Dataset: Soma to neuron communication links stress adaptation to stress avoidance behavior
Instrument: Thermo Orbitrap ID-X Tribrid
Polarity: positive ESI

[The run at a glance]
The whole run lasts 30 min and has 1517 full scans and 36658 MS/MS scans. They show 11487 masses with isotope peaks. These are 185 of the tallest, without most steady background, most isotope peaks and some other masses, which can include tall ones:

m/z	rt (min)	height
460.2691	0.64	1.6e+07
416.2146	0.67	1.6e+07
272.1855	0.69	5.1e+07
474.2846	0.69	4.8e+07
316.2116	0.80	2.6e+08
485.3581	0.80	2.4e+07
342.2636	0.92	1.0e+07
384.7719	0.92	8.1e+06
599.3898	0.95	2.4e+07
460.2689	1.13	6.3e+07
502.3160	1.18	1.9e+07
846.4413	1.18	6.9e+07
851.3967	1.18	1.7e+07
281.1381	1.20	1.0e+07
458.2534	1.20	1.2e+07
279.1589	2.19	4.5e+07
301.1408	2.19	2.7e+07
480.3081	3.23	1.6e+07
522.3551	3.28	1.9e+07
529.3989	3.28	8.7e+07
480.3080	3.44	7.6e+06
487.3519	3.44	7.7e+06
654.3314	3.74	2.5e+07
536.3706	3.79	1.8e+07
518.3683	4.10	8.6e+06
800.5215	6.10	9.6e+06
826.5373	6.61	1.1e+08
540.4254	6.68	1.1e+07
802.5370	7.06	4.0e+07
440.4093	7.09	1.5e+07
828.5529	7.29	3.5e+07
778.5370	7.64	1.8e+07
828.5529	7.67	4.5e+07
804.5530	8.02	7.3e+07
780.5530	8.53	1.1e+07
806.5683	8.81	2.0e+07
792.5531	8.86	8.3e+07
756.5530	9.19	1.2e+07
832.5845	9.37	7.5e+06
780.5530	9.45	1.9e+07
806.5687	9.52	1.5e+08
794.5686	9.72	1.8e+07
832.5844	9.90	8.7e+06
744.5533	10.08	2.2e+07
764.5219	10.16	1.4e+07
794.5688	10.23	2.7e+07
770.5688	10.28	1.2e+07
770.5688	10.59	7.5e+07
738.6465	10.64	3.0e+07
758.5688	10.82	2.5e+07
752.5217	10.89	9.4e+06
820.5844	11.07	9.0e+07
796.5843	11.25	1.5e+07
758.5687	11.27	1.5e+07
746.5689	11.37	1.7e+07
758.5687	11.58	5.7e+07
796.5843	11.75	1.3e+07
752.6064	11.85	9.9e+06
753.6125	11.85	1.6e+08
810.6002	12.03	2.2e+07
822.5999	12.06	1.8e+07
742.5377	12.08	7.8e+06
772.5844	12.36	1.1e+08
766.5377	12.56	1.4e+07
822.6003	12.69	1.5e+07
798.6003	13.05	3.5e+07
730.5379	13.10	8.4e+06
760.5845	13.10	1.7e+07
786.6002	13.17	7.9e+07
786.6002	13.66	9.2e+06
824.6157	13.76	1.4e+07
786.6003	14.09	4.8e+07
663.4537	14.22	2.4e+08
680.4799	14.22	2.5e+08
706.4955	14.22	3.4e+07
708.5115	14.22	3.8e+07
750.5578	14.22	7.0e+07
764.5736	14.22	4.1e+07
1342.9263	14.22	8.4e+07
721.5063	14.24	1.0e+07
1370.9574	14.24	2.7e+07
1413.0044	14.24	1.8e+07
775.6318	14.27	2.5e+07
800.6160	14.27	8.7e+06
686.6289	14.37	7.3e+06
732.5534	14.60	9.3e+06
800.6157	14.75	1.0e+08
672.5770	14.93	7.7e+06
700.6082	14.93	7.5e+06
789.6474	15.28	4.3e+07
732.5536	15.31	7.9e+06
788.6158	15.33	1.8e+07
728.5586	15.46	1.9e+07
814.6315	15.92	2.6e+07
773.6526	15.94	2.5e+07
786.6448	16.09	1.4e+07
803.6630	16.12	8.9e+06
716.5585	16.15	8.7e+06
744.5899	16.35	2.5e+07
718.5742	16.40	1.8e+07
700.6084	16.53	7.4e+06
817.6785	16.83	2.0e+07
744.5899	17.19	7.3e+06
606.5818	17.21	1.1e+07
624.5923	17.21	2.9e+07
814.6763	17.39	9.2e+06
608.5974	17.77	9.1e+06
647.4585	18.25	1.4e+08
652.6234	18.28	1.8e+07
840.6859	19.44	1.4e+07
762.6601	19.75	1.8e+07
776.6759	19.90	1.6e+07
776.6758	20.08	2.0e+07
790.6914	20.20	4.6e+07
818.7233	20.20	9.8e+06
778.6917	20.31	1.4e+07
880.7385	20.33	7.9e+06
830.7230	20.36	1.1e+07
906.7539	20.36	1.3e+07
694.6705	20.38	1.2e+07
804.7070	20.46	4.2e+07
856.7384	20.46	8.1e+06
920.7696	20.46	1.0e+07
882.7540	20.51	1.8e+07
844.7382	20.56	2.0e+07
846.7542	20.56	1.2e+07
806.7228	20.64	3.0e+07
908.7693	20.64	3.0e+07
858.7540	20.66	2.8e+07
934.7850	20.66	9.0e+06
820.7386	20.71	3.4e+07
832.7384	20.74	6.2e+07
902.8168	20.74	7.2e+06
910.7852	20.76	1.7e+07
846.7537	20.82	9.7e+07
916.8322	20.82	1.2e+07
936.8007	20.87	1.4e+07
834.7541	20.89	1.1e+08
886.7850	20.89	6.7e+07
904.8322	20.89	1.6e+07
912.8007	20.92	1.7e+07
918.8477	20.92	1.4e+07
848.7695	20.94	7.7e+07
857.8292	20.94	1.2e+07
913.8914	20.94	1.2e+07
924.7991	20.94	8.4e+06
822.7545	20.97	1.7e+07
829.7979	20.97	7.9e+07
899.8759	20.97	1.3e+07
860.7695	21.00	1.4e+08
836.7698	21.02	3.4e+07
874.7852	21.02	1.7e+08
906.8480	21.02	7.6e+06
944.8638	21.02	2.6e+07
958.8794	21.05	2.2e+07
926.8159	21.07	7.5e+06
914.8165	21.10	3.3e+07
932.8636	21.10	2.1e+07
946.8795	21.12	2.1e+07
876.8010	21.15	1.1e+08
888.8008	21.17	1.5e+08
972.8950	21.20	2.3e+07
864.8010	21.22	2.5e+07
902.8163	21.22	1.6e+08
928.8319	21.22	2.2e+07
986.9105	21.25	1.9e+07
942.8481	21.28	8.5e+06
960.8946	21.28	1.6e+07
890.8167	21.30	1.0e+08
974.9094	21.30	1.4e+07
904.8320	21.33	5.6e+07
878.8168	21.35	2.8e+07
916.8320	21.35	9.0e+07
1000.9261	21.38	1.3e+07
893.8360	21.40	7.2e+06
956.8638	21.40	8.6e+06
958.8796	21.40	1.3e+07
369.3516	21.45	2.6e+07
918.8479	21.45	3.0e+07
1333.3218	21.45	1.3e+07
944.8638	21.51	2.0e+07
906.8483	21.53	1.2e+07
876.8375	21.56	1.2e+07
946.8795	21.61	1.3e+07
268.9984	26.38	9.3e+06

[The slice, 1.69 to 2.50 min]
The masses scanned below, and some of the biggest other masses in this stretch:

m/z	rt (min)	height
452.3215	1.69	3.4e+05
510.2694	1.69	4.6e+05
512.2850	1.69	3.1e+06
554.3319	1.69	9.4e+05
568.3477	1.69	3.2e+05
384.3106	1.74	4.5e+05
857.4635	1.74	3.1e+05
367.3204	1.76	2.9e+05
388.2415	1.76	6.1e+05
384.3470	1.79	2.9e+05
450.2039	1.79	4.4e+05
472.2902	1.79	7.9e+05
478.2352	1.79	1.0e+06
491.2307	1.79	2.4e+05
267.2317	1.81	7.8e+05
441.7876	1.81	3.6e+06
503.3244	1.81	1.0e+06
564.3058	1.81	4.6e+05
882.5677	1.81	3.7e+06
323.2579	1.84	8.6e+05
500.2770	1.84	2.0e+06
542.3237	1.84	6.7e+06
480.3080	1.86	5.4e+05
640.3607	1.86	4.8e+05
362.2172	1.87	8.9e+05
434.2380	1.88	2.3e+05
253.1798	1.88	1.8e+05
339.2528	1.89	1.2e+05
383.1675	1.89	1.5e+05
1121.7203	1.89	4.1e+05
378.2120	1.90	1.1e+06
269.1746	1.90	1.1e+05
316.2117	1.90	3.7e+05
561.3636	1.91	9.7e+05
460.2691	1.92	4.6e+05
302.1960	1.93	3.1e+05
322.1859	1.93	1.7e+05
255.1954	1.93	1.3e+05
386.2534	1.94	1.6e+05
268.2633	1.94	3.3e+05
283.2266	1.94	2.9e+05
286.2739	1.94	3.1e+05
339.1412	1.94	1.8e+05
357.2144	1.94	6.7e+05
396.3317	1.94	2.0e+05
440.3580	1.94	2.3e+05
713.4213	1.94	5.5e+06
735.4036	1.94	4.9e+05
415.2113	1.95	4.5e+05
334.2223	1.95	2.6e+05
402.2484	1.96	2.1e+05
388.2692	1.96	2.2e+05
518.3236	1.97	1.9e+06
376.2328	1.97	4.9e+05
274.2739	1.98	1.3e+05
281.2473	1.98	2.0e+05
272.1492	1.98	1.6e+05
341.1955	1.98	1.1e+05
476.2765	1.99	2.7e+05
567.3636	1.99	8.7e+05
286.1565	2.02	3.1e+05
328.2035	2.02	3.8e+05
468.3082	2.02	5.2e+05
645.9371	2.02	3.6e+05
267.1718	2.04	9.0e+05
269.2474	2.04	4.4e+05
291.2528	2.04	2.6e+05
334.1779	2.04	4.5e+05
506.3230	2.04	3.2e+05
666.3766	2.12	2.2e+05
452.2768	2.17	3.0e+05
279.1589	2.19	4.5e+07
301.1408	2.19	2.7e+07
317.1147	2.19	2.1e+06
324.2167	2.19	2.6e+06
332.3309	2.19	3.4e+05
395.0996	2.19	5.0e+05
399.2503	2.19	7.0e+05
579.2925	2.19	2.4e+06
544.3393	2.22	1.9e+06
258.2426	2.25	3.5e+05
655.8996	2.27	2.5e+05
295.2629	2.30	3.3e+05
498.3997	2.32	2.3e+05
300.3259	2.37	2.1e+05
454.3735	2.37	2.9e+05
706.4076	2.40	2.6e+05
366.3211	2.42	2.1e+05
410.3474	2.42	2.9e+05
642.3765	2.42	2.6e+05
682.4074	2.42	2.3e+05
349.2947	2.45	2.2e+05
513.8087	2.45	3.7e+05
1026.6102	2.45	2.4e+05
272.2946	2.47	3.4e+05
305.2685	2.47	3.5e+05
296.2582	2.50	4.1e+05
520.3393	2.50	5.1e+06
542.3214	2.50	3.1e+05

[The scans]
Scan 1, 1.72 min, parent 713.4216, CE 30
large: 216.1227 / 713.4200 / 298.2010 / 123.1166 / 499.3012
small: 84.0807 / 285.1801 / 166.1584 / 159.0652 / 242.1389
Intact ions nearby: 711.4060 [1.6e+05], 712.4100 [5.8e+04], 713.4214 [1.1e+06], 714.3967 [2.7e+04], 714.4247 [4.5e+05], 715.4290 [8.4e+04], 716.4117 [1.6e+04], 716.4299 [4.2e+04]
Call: Best ion formula, uncertain: C36H61N2O12+. Confidence 0.67.
Peaks:
  m/z 84.0807 C5H10N+
  m/z 123.1166 C9H15+
  m/z 159.0652 C7H11O4+
  m/z 166.1584 C11H20N+
  m/z 216.1227 C10H18NO4+
  m/z 242.1389 C12H20NO4+
  m/z 285.1801 C14H25N2O4+
  m/z 298.2010 C16H28NO4+
  m/z 499.3012 C25H43N2O8+
  m/z 713.4200 C36H61N2O12+ precursor

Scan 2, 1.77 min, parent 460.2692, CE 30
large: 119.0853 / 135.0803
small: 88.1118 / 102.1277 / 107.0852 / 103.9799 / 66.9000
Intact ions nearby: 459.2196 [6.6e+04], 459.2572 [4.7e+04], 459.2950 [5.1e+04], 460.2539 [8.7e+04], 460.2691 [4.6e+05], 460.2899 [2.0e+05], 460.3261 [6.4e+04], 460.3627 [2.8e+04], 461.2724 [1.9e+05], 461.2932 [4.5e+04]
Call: Best ion formula, uncertain: C26H38NO6+. A better scan would help confirm this. Confidence 0.76.
Peaks:
  m/z 88.1118 C5H14N+
  m/z 102.1277 C6H16N+
  m/z 107.0852 C8H11+
  m/z 119.0853 C9H11+
  m/z 135.0803 C9H11O+

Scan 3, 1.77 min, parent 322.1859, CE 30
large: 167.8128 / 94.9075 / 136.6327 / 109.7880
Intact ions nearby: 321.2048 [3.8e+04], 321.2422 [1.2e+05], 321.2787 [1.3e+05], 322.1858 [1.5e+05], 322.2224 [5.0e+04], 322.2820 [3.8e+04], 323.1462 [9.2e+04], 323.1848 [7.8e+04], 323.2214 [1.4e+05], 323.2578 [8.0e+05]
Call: Best ion formula, uncertain: C14H28NO7+. Another ion of the same compound would help confirm this. Some main peaks are unassigned, so the spectrum may be mixed.

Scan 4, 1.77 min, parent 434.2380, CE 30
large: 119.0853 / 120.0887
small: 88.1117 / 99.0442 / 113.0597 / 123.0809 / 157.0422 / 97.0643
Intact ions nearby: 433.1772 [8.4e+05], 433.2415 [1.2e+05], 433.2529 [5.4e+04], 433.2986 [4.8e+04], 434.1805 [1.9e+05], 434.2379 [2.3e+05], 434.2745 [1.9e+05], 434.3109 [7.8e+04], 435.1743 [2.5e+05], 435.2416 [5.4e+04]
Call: Low-mass fragments fit 119.0853 C9H11+, 88.1117 C5H14N+. Formula: undetermined. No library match. The spectrum may be mixed.

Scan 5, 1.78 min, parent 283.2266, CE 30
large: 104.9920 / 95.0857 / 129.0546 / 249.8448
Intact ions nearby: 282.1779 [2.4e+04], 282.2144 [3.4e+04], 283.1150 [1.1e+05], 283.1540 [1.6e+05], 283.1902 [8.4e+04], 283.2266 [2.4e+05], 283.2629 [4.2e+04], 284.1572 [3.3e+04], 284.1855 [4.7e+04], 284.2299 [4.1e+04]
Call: Best ion formula, uncertain: C17H31O3+. A better scan would help confirm this. Confidence 0.85. The spectrum may be mixed.
Peaks:
  m/z 95.0857 C7H11+ (C10H20O3 lost)
  m/z 129.0546 C6H9O3+ (C11H22 lost)

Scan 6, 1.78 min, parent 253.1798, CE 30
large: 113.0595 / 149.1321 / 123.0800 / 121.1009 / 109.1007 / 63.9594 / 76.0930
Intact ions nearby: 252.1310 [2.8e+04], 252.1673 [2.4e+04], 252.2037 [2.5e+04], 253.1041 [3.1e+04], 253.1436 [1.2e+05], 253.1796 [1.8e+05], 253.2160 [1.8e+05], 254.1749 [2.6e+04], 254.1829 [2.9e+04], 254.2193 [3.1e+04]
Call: The ion is C15H25O3+. Confidence 0.94.
Chance of each structure for C15H24O3 [M+H]+:
  CC1CCC2C(C)(C)OC3OC4(C)CCC1C32O4: 0.08
  COC12CC(C)(C)OC3CCC(C)(C)C(=C31)CO2: 0.04
  none of these: 0.88
Peaks:
  m/z 109.1007 C8H13+ (C7H12O3 lost)
  m/z 113.0595 C6H9O2+ (C9H16O lost)
  m/z 121.1009 C9H13+ (C6H12O3 lost)
  m/z 123.0800 C8H11O+ (C7H14O2 lost)
  m/z 149.1321 C11H17+ (C4H8O3 lost)

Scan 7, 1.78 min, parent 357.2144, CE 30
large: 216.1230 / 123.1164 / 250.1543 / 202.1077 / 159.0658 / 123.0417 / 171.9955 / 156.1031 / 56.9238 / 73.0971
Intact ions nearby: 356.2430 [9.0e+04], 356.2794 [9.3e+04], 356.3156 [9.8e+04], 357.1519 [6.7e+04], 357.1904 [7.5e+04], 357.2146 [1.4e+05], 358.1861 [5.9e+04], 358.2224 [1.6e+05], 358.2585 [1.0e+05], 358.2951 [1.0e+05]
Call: Low-mass fragments fit 123.1164 C9H15+. Formula: undetermined. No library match. The spectrum may be mixed.

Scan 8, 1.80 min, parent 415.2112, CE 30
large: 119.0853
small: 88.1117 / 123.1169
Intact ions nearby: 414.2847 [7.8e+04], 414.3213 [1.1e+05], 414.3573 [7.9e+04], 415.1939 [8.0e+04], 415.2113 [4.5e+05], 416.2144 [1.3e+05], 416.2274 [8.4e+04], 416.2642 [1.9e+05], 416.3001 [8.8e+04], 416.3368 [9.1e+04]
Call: Best ion formula, uncertain: C24H31O6+. Confidence 0.68.
Chance of each structure for C24H32O7 [M+H-H2O]+:
  Schizandrin, COc1cc2c(c(OC)c1OC)-c1c(cc(OC)c(OC)c1OC)CC(C)(O)C(C)C2: 0.26
  none of these: 0.74
Peaks:
  m/z 119.0853 C9H11+

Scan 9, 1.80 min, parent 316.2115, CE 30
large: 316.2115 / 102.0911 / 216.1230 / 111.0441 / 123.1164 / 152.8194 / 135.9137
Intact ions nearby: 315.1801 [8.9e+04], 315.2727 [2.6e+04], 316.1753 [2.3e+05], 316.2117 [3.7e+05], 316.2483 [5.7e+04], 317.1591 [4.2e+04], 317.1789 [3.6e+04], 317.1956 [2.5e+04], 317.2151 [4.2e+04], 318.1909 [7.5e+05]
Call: [M+H]+ of C16H29NO5; best candidate, uncertain: COC(=O)CCC(=O)OCCN1C(C)(C)CC(O)CC1(C)C. Confidence 0.60.
Chance of each structure for C16H29NO5 [M+H]+:
  COC(=O)CCC(=O)OCCN1C(C)(C)CC(O)CC1(C)C: 0.60
  none of these: 0.40
Peaks:
  m/z 102.0911 C5H12NO+
  m/z 111.0441 C6H7O2+
  m/z 123.1164 C9H15+ (C7H15NO5 lost)
  m/z 216.1230 C10H18NO4+ (C6H12O lost)
  m/z 316.2115 C16H30NO5+ precursor

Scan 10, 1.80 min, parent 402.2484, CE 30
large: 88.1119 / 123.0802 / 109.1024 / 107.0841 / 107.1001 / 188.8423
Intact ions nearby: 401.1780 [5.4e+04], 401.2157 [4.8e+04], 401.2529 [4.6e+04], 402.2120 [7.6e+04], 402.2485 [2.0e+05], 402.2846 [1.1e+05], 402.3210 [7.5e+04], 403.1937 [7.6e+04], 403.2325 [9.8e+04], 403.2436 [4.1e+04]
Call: Best ion formula, uncertain: C20H36NO7+. A better scan would help confirm this. Confidence 0.71. The spectrum may be mixed.
Peaks:
  m/z 88.1119 C5H14N+
  m/z 123.0802 C8H11O+

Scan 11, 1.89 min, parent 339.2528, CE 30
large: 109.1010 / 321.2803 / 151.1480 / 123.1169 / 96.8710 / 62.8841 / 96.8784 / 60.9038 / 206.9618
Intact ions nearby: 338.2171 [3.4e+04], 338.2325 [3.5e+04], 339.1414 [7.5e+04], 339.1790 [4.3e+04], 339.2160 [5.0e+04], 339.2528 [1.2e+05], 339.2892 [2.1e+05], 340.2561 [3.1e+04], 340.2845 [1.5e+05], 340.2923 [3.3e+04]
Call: Best ion formula, uncertain: C20H35O4+. Some main peaks are unassigned, so the spectrum may be mixed. The spectrum may be mixed.

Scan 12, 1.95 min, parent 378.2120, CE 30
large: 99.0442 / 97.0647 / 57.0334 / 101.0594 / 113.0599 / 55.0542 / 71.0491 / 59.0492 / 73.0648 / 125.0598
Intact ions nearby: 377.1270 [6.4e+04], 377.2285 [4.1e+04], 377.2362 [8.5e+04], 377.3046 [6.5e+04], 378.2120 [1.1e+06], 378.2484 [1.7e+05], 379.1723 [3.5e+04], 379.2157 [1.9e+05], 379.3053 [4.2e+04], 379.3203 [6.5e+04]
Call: The ion is C17H32NO8+. Confidence 0.98.
Peaks:
  m/z 55.0542 C4H7+
  m/z 57.0334 C3H5O+
  m/z 59.0492 C3H7O+
  m/z 71.0491 C4H7O+
  m/z 73.0648 C4H9O+
  m/z 97.0647 C6H9O+
  m/z 99.0442 C5H7O2+
  m/z 101.0594 C5H9O2+
  m/z 113.0599 C6H9O2+
  m/z 125.0598 C7H9O2+

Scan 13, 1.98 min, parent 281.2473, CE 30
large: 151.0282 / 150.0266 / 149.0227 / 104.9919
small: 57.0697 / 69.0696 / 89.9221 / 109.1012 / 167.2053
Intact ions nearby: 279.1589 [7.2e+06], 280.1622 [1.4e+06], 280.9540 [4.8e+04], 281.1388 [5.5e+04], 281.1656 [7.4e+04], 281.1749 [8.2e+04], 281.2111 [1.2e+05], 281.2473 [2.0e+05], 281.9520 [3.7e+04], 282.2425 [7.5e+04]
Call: Best ion formula, uncertain: C18H33O2+. A better scan would help confirm this. Some main peaks are unassigned, so the spectrum may be mixed. The spectrum may be mixed.

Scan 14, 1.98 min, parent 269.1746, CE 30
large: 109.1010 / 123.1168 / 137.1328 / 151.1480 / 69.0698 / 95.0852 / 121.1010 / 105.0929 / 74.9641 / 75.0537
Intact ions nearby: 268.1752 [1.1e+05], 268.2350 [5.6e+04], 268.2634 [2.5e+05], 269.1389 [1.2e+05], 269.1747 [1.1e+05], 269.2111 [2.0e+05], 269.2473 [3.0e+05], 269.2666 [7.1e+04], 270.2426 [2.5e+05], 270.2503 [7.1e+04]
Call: The ion is C15H25O4+. Confidence 0.99.
Peaks:
  m/z 69.0698 C5H9+
  m/z 95.0852 C7H11+ (C8H14O4 lost)
  m/z 109.1010 C8H13+ (C7H12O4 lost)
  m/z 121.1010 C9H13+ (C6H12O4 lost)
  m/z 123.1168 C9H15+ (C6H10O4 lost)
  m/z 137.1328 C10H17+ (C5H8O4 lost)
  m/z 151.1480 C11H19+ (C4H6O4 lost)

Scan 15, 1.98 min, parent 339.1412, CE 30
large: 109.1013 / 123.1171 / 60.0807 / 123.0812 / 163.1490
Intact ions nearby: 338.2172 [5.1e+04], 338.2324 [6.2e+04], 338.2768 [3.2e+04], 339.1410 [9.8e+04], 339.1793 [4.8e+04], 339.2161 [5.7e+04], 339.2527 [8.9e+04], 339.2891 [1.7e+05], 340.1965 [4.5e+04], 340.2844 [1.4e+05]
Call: Likely formula C15H24O7 ([M+Na]+, ion C15H24NaO7+). Another ion of the same compound would help confirm this. Confidence 0.80. The spectrum may be mixed.
Peaks:
  m/z 109.1013 C8H13+
  m/z 123.0812 C8H11O+
  m/z 123.1171 C9H15+

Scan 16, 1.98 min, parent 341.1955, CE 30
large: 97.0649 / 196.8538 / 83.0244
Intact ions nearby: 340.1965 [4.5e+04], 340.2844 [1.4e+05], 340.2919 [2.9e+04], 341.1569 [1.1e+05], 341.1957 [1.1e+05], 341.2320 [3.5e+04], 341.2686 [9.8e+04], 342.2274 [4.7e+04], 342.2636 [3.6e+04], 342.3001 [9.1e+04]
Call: Best ion formula, uncertain: C18H29O6+. A better scan would help confirm this. The spectrum may be mixed.

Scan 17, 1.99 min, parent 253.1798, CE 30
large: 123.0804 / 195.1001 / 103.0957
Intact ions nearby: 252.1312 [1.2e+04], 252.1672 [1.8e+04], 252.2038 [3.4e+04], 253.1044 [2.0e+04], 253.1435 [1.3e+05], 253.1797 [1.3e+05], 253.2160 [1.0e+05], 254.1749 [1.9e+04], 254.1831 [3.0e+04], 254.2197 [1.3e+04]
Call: Best ion formula, uncertain: C15H25O3+. The spectrum may be mixed.

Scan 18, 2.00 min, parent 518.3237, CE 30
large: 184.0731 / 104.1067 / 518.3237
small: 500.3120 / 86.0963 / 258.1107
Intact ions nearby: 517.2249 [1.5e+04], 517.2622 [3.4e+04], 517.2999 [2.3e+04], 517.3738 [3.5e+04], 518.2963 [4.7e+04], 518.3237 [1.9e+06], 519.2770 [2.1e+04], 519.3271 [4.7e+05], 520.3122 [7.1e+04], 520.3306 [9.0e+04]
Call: LPC 18:3, C26H48NO7P, [M+H]+; lysophosphatidylcholine by its class-specific fragments.
Peaks:
  m/z 86.0963 C5H12N+
  m/z 104.1067 C5H14NO+
  m/z 184.0731 C5H15NO4P+
  m/z 500.3120 C26H47NO6P+ (H2O lost)
  m/z 518.3237 C26H49NO7P+ precursor

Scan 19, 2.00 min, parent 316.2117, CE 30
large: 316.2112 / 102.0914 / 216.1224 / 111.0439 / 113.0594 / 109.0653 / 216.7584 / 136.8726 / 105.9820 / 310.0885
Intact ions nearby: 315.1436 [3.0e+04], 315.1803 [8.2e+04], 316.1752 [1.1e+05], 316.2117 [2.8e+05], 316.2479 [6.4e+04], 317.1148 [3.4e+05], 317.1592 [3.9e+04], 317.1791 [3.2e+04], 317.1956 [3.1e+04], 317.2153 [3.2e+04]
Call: The ion is C16H30NO5+. A better scan would help confirm this. Confidence 0.92.
Chance of each structure for C16H29NO5 [M+H]+:
  COC(=O)CCC(=O)OCCN1C(C)(C)CC(O)CC1(C)C: 0.15
  none of these: 0.85
Peaks:
  m/z 102.0914 C5H12NO+
  m/z 109.0653 C7H9O+
  m/z 111.0439 C6H7O2+
  m/z 113.0594 C6H9O2+
  m/z 216.1224 C10H18NO4+ (C6H12O lost)
  m/z 316.2112 C16H30NO5+ precursor

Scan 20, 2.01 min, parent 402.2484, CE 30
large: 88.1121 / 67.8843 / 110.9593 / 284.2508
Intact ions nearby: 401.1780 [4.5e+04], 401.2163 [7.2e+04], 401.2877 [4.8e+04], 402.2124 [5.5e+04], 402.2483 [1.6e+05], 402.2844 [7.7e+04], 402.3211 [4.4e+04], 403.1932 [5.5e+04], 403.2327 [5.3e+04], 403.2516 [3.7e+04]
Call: Best ion formula, uncertain: C20H36NO7+. Another ion of the same compound would help confirm this. Some main peaks are unassigned, so the spectrum may be mixed. The spectrum may be mixed.

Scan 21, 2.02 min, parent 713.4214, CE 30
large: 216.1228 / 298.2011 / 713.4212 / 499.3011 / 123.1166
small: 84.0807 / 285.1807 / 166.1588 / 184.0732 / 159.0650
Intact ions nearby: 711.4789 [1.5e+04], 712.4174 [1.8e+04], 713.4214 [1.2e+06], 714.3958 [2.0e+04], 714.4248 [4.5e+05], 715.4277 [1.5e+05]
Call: Best ion formula, uncertain: C36H61N2O12+. Confidence 0.67.
Peaks:
  m/z 84.0807 C5H10N+
  m/z 123.1166 C9H15+
  m/z 159.0650 C7H11O4+
  m/z 166.1588 C11H20N+
  m/z 216.1228 C10H18NO4+
  m/z 285.1807 C14H25N2O4+
  m/z 298.2011 C16H28NO4+
  m/z 499.3011 C25H43N2O8+
  m/z 713.4212 C36H61N2O12+ precursor

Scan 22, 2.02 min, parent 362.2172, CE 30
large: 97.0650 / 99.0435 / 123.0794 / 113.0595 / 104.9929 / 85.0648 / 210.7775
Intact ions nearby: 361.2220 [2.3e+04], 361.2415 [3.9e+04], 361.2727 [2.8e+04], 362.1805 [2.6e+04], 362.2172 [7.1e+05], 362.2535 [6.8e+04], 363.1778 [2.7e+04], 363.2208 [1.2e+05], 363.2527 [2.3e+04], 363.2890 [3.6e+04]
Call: The ion is C17H32NO7+. A better scan would help confirm this. Confidence 0.95.
Peaks:
  m/z 85.0648 C5H9O+
  m/z 97.0650 C6H9O+
  m/z 99.0435 C5H7O2+
  m/z 113.0595 C6H9O2+
  m/z 123.0794 C8H11O+

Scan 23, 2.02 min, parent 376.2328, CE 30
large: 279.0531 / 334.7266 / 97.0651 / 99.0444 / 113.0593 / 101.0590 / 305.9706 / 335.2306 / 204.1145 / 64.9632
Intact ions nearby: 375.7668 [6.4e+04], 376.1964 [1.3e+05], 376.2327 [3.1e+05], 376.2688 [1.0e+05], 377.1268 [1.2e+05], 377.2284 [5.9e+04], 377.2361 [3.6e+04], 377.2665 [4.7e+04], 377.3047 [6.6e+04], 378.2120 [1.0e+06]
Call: Best ion formula, uncertain: C18H34NO7+. A better scan would help confirm this. Confidence 0.70. The spectrum may be mixed.
Peaks:
  m/z 97.0651 C6H9O+
  m/z 99.0444 C5H7O2+
  m/z 101.0590 C5H9O2+
  m/z 113.0593 C6H9O2+
  m/z 204.1145 C13H16O2+•

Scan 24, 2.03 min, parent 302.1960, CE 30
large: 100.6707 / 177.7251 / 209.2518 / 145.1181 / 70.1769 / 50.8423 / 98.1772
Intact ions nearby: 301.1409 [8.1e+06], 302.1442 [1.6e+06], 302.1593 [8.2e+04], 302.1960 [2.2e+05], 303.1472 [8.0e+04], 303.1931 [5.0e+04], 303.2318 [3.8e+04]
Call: Best ion formula, uncertain: C15H28NO5+. A better scan would help confirm this. The spectrum may be mixed.

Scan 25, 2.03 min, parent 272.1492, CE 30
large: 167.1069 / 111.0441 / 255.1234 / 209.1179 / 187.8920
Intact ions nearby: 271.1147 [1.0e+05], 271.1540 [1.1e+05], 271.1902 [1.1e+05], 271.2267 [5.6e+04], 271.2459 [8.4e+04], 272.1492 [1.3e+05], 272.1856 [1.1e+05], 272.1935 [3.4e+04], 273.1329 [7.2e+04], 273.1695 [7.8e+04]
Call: Best ion formula, uncertain: C13H22NO5+. Confidence 0.83. The spectrum may be mixed.
Peaks:
  m/z 111.0441 C6H7O2+ (C7H15NO3 lost)
  m/z 167.1069 C10H15O2+ (C3H7NO3 lost)
  m/z 209.1179 C12H17O3+ (CH5NO2 lost)

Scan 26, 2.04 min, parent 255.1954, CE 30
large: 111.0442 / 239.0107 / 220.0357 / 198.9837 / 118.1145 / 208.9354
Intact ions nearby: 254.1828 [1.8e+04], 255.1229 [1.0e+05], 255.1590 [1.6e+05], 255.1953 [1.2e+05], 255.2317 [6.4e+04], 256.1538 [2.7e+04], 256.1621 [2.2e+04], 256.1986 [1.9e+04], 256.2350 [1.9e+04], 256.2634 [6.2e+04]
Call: Best ion formula, uncertain: C15H27O3+. Some main peaks are unassigned, so the spectrum may be mixed. The spectrum may be mixed.

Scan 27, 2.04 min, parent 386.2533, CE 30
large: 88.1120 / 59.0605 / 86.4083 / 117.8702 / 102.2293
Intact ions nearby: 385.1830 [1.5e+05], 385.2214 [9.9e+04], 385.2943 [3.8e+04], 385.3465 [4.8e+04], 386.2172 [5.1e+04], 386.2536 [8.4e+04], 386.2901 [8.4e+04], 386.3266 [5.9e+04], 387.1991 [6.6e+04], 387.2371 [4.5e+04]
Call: The ion is C20H36NO6+. A better scan would help confirm this. Some main peaks are unassigned, so the spectrum may be mixed. The spectrum may be mixed.

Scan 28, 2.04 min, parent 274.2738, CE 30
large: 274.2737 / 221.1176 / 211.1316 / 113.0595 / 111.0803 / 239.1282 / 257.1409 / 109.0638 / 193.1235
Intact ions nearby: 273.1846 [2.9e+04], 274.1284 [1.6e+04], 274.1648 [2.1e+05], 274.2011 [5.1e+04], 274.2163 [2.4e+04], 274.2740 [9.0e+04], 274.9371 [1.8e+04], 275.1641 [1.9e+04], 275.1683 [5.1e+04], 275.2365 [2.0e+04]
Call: Best ion formula, uncertain: C16H36NO2+. The spectrum may be mixed.

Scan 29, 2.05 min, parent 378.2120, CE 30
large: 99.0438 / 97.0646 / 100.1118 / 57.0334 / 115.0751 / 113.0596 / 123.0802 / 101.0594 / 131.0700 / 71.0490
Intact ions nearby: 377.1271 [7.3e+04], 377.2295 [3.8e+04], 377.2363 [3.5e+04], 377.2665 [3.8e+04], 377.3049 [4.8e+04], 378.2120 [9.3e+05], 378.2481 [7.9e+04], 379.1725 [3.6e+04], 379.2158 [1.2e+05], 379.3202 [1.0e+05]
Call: The ion is C17H32NO8+. Confidence 0.91.
Peaks:
  m/z 57.0334 C3H5O+
  m/z 71.0490 C4H7O+
  m/z 97.0646 C6H9O+
  m/z 99.0438 C5H7O2+
  m/z 101.0594 C5H9O2+
  m/z 113.0596 C6H9O2+
  m/z 115.0751 C6H11O2+
  m/z 123.0802 C8H11O+
  m/z 131.0700 C6H11O3+

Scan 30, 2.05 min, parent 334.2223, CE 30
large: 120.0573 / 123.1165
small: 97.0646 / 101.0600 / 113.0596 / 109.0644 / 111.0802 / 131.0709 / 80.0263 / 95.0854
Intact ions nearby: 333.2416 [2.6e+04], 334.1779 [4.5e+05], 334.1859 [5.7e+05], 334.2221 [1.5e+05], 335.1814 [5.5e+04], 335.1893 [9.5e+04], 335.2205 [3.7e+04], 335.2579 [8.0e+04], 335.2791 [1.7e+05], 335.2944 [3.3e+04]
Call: Likely formula C16H28O6 ([M+NH4]+, ion C16H32NO6+). Confidence 0.72. The spectrum may be mixed.
Peaks:
  m/z 97.0646 C6H9O+
  m/z 101.0600 C5H9O2+
  m/z 109.0644 C7H9O+
  m/z 111.0802 C7H11O+
  m/z 113.0596 C6H9O2+
  m/z 120.0573 C8H8O+•
  m/z 123.1165 C9H15+

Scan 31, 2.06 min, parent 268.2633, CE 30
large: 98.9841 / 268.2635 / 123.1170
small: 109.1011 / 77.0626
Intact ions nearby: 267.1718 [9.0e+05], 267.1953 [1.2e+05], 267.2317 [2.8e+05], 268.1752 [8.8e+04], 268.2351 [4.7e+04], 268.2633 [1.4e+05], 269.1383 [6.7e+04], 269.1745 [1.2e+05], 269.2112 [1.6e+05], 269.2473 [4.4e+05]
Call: Best ion formula, uncertain: C17H34NO+. A better scan would help confirm this. Some main peaks are unassigned, so the spectrum may be mixed. The spectrum may be mixed.

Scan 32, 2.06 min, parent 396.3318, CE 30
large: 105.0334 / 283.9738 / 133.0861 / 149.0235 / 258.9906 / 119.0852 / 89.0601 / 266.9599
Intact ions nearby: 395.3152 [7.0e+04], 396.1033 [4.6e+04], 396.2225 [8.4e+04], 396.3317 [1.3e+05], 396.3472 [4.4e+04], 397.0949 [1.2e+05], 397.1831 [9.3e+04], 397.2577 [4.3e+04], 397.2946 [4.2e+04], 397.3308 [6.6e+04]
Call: Tentatively 2-[2-[2-[2-(2-decoxyethoxy)ethoxy]ethoxy]ethoxy]ethanol, CCCCCCCCCCOCCOCCOCCOCCOCCO or a related isomer (C20H42O6, [M+NH4]+). A better scan would help confirm this. Confidence 0.52. The spectrum may be mixed.
Peaks:
  m/z 89.0601 C4H9O2+
  m/z 105.0334 C7H5O+
  m/z 119.0852 C9H11+
  m/z 133.0861 C6H13O3+

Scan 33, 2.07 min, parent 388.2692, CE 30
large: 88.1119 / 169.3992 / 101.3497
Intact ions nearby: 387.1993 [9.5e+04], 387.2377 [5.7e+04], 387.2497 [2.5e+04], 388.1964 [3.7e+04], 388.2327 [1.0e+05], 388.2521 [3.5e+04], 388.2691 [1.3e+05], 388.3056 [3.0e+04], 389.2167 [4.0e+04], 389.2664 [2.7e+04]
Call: Best ion formula, uncertain: C20H38NO6+. A better scan would help confirm this. Confidence 0.82. The spectrum may be mixed.
Peaks:
  m/z 88.1119 C5H14N+

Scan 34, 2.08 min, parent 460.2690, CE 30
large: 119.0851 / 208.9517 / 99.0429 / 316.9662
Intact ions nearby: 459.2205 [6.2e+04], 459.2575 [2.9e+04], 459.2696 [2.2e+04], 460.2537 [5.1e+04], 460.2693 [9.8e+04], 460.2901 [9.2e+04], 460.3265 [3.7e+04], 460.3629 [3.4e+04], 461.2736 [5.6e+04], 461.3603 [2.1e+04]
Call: Best ion formula, uncertain: C26H38NO6+. A better scan would help confirm this. Confidence 0.80. The spectrum may be mixed.
Peaks:
  m/z 99.0429 C5H7O2+
  m/z 119.0851 C9H11+

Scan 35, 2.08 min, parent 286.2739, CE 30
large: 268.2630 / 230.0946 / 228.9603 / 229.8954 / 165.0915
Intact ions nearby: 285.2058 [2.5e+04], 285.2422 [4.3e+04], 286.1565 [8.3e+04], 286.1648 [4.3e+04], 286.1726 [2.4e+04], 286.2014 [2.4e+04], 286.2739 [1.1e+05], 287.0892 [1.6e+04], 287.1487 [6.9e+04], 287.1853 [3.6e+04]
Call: The ion is C17H36NO2+. Confidence 0.99.
Peaks:
  m/z 268.2630 C17H34NO+ (H2O lost)

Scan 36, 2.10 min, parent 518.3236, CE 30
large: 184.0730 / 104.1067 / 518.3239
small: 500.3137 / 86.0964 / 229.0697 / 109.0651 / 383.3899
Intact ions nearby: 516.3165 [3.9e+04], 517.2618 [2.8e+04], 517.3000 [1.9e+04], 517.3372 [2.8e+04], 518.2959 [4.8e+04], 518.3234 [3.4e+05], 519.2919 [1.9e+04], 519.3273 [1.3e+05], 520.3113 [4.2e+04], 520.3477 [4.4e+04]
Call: lysophosphatidylcholine; LPC 18:3; C26H48NO7P; [M+H]+. Double-bond position and branching are not determined.
Peaks:
  m/z 86.0964 C5H12N+
  m/z 104.1067 C5H14NO+
  m/z 109.0651 C7H9O+
  m/z 184.0730 C5H15NO4P+
  m/z 500.3137 C26H47NO6P+ (H2O lost)
  m/z 518.3239 C26H49NO7P+ precursor

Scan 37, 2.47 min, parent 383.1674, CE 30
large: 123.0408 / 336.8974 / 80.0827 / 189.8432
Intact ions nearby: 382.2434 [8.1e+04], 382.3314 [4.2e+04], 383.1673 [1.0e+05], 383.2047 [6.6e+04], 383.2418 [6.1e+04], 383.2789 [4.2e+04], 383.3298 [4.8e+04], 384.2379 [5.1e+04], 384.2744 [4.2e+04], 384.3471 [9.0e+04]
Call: The ion is C17H28NaO8+. Another ion of the same compound would help confirm this. The spectrum may be mixed.

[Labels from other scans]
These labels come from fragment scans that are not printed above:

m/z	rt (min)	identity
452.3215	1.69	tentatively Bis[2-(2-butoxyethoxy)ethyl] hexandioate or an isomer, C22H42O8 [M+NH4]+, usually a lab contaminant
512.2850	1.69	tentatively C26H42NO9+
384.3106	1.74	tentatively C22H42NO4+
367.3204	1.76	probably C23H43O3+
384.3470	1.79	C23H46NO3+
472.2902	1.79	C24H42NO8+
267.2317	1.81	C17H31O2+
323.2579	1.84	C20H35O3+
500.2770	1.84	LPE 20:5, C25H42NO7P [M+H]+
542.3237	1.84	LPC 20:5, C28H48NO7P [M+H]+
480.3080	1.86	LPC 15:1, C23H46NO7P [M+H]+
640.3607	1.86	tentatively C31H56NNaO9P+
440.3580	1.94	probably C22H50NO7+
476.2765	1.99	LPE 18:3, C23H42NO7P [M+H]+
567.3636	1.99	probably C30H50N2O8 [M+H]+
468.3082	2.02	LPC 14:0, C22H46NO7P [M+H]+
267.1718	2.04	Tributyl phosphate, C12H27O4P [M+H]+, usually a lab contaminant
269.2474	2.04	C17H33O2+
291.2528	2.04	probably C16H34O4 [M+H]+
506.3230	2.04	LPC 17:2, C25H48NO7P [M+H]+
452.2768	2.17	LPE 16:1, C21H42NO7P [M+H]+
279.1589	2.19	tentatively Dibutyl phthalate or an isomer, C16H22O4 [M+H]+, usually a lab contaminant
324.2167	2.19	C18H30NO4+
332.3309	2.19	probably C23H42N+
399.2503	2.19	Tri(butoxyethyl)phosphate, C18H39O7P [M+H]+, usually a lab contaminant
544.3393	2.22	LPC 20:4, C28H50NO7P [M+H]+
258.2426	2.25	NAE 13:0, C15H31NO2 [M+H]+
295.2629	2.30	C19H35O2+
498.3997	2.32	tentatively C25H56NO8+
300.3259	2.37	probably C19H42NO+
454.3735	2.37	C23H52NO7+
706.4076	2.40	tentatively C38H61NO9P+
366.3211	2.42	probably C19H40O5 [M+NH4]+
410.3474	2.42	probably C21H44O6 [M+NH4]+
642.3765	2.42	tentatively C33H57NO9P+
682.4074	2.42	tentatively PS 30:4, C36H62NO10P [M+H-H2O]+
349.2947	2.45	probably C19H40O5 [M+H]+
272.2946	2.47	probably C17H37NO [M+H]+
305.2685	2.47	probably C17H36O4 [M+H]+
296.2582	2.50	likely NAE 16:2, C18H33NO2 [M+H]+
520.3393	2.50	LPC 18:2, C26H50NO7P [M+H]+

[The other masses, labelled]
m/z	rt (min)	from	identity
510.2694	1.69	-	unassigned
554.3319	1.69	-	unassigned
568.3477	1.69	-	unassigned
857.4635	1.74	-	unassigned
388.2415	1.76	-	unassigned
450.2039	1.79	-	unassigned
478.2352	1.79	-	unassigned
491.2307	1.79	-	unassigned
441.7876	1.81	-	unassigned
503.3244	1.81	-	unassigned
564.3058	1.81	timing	probably [M+Na]+ of the molecule that gives 542.3237 (LPC 20:5)
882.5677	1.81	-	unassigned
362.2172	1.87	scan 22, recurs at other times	probably C17H32NO7+ (perhaps background, or a peak's tail)
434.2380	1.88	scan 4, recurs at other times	unassigned (perhaps background, or a peak's tail)
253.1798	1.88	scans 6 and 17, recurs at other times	C15H25O3+ (perhaps background, or a peak's tail)
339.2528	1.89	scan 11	tentatively C20H35O4+ (the spectrum may be mixed)
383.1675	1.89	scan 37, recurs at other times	probably C17H28NaO8+ (the spectrum may be mixed) (perhaps background, or a peak's tail)
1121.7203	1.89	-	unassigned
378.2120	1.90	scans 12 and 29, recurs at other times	C17H32NO8+ (perhaps background, or a peak's tail)
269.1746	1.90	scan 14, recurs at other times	C15H25O4+ (perhaps background, or a peak's tail)
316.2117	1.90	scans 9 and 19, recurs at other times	tentatively COC(=O)CCC(=O)OCCN1C(C)(C)CC(O)CC1(C)C, C16H29NO5 [M+H]+, usually a lab contaminant (perhaps background, or a peak's tail)
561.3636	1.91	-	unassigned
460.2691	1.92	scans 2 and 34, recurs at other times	tentatively C26H38NO6+ (perhaps background, or a peak's tail)
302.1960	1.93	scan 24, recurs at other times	tentatively C15H28NO5+ (the spectrum may be mixed) (perhaps background, or a peak's tail)
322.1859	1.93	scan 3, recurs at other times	tentatively C14H28NO7+ (the spectrum may be mixed) (perhaps background, or a peak's tail)
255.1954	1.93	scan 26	tentatively C15H27O3+ (the spectrum may be mixed)
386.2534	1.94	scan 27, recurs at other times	probably C20H36NO6+ (the spectrum may be mixed) (perhaps background, or a peak's tail)
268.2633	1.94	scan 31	tentatively C17H34NO+ (the spectrum may be mixed)
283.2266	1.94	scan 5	tentatively C17H31O3+ (the spectrum may be mixed)
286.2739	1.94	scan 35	C17H36NO2+
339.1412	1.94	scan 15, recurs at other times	probably C15H24O7 [M+Na]+ (the spectrum may be mixed) (perhaps background, or a peak's tail)
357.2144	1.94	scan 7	unassigned
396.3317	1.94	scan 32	tentatively 2-[2-[2-[2-(2-decoxyethoxy)ethoxy]ethoxy]ethoxy]ethanol or an isomer, C20H42O6 [M+NH4]+ (the spectrum may be mixed), usually a lab contaminant
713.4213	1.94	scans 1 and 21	tentatively C36H61N2O12+
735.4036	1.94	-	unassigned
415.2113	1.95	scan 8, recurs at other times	tentatively C24H31O6+ (perhaps background, or a peak's tail)
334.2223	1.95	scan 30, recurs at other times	probably C16H28O6 [M+NH4]+ (the spectrum may be mixed) (perhaps background, or a peak's tail)
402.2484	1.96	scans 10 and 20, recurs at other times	tentatively C20H36NO7+ (the spectrum may be mixed) (perhaps background, or a peak's tail)
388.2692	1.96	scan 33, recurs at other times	tentatively C20H38NO6+ (the spectrum may be mixed) (perhaps background, or a peak's tail)
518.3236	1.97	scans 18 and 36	LPC 18:3, C26H48NO7P [M+H]+
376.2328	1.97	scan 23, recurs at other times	tentatively C18H34NO7+ (the spectrum may be mixed) (perhaps background, or a peak's tail)
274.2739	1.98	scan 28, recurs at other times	tentatively C16H36NO2+ (the spectrum may be mixed) (perhaps background, or a peak's tail)
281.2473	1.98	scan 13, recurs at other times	tentatively C18H33O2+ (the spectrum may be mixed) (perhaps background, or a peak's tail)
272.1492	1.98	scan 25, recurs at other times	tentatively C13H22NO5+ (the spectrum may be mixed) (perhaps background, or a peak's tail)
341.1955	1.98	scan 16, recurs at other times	tentatively C18H29O6+ (the spectrum may be mixed) (perhaps background, or a peak's tail)
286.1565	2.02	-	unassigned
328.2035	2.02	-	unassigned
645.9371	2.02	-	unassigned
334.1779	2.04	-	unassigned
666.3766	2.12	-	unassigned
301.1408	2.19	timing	probably [M+Na]+ of the molecule that gives 279.1589 (tentatively Dibutyl phthalate or an isomer), usually a lab contaminant
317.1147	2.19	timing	probably [M+K]+ of the molecule that gives 279.1589 (tentatively Dibutyl phthalate or an isomer), usually a lab contaminant
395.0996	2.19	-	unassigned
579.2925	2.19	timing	probably [2M+Na]+ of the molecule that gives 279.1589 (tentatively Dibutyl phthalate or an isomer), usually a lab contaminant
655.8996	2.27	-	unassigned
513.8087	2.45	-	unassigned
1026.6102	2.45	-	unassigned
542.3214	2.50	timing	probably [M+Na]+ of the molecule that gives 520.3393 (LPC 18:2)

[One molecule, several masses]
- At 1.84 min, 2 masses probably come from one molecule, LPC 20:5 (C28H48NO7P): 542.3237 [M+H]+ and 564.3058 [M+Na]+.
- At 2.19 min, 4 masses probably come from one molecule, tentatively Dibutyl phthalate or an isomer (C16H22O4), usually a lab contaminant: 279.1589 [M+H]+, 301.1408 [M+Na]+, 317.1147 [M+K]+ and 579.2925 [2M+Na]+.
- At 2.50 min, 2 masses probably come from one molecule, LPC 18:2 (C26H50NO7P): 520.3393 [M+H]+ and 542.3214 [M+Na]+.